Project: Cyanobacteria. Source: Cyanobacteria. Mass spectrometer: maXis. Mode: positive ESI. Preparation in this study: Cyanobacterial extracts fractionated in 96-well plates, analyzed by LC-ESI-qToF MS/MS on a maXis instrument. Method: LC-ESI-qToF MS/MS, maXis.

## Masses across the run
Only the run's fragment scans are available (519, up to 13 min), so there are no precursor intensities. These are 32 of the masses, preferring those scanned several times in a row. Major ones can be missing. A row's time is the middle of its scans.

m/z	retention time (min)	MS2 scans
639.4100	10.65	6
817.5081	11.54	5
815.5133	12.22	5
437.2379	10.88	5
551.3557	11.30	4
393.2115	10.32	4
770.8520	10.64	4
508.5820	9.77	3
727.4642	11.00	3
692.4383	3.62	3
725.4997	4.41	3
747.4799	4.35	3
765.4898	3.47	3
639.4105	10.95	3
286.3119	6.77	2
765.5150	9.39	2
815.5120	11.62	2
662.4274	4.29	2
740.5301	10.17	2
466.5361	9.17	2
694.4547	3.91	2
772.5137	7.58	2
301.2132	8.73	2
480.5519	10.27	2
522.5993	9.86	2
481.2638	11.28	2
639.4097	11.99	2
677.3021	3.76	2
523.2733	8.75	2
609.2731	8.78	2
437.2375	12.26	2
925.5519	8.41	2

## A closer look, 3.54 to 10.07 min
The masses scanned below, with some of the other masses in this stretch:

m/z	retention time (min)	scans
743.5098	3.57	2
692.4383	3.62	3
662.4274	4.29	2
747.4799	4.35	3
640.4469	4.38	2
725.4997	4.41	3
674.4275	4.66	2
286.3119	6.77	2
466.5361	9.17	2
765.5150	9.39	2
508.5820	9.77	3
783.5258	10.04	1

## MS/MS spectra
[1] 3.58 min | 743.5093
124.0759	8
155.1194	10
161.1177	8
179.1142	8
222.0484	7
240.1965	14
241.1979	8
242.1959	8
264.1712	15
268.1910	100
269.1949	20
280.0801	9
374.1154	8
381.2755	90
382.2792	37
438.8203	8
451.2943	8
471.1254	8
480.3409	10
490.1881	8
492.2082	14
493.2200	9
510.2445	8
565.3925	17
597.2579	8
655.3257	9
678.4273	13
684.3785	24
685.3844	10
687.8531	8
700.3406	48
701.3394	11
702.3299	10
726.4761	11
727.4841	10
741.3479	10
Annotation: Tentative composition C40H67N6O7+.
Candidates for C40H66N6O7 [M+H]+, with the chance of each:
  Almiramide A, CC(=O)CCCCC(C)C(=O)N(C)C(C(=O)N(C)C(C(=O)NC(C(=O)N(C)C(C)C(=O)N(C)C(Cc1ccccc1)C(N)=O)C(C)C)C(C)C)C(C)C (29%)
  something else (71%)
Peak formulas, by exact mass:
  124.0759: C7H10NO+
  155.1194: C8H15N2O+
  161.1177: C8H17O3+
  179.1142: C5H15N4O3+
  240.1965: C14H26NO2+
  242.1959: C11H24N5O+
  264.1712: C14H22N3O2+
  268.1910: C15H26NO3+
  726.4761: C40H64N5O7+

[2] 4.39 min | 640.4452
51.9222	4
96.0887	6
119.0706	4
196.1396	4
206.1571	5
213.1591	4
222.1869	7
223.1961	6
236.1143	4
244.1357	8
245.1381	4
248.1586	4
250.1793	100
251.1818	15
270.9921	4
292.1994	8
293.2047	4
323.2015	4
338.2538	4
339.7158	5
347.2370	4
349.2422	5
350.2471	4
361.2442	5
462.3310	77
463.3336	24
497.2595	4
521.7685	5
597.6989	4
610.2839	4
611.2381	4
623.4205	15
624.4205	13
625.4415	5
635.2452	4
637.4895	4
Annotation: Tentative composition C36H58N5O5+.
Candidates for C36H57N5O5 [M+H]+, with the chance of each:
  Dragonamide, C#CCCCCC(C)C(=O)N(C)C(C(=O)N(C)C(C(=O)N(C)C(C(=O)NC(Cc1ccccc1)C(N)=O)C(C)C)C(C)C)C(C)C (14%)
  C#CCCCC(C)C(=O)N(C)C(C(=O)N(C)C(C(=O)N(C)C(C(=O)N(C)C(Cc1ccccc1)C(N)=O)C(C)C)C(C)C)C(C)C (3%)
  C#CCCCCC(C)C(=O)N(C)C(C(=O)NC(C(=O)N(C)C(C(=O)N(C)C(Cc1ccccc1)C(N)=O)C(C)C)C(C)C)C(C)C (in silico) (3%)
  something else (80%)
Peak formulas, by exact mass:
  119.0706: C5H11O3+
  222.1869: C14H24NO+
  236.1143: C10H14N5O2+
  244.1357: C15H18NO2+
  248.1586: C10H22N3O4+
  250.1793: C15H24NO2+
  323.2015: C22H27O2+
  347.2370: C25H31O+
  623.4205: C36H55N4O5+

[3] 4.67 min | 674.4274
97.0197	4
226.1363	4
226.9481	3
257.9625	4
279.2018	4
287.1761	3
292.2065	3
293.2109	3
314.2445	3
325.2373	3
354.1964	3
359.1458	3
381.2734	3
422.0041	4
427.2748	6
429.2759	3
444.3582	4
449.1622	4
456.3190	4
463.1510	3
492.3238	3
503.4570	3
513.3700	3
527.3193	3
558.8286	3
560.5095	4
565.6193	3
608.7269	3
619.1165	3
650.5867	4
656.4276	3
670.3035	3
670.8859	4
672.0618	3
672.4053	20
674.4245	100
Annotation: Tentative composition C37H57N5NaO5+. This ion alone may not settle the call.

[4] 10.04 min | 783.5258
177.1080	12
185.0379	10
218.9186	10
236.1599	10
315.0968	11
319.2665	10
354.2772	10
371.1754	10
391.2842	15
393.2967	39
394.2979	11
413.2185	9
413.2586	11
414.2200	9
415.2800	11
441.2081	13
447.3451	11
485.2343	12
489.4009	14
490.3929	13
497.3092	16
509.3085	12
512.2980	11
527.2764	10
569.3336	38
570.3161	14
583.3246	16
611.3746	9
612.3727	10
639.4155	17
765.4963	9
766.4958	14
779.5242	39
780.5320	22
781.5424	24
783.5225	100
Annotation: Tentative composition C43H75O12+. This ion alone may not settle the call.
Peak formulas, by exact mass:
  319.2665: C21H35O2+
  371.1754: C29H23+
  391.2842: C24H39O4+
  393.2967: C24H41O4+
  413.2185: C21H33O8+
  415.2800: C26H39O4+
  441.2081: C22H33O9+
  447.3451: C28H47O4+
  485.2343: C24H37O10+
  497.3092: C27H45O8+
  509.3085: C28H45O8+
  569.3336: C30H49O10+
  611.3746: C33H55O10+
  639.4155: C35H59O10+
  783.5225: C43H75O12+ precursor

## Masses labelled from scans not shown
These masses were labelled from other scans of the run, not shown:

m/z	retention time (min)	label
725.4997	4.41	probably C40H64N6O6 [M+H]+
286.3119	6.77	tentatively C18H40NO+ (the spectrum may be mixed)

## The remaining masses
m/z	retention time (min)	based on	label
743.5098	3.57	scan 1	tentatively C40H67N6O7+
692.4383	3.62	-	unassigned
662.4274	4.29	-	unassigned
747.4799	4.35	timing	probably [M+Na]+ of the molecule that gives 725.4997 (C40H64N6O6)
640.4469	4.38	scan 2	tentatively C36H58N5O5+
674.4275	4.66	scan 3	tentatively C37H57N5NaO5+
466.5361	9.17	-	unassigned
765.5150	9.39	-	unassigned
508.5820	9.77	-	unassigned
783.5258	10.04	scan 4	tentatively C43H75O12+

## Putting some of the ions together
- At 4.41 min, 2 masses probably come from one molecule, C40H64N6O6: 725.4997 [M+H]+ and 747.4799 [M+Na]+.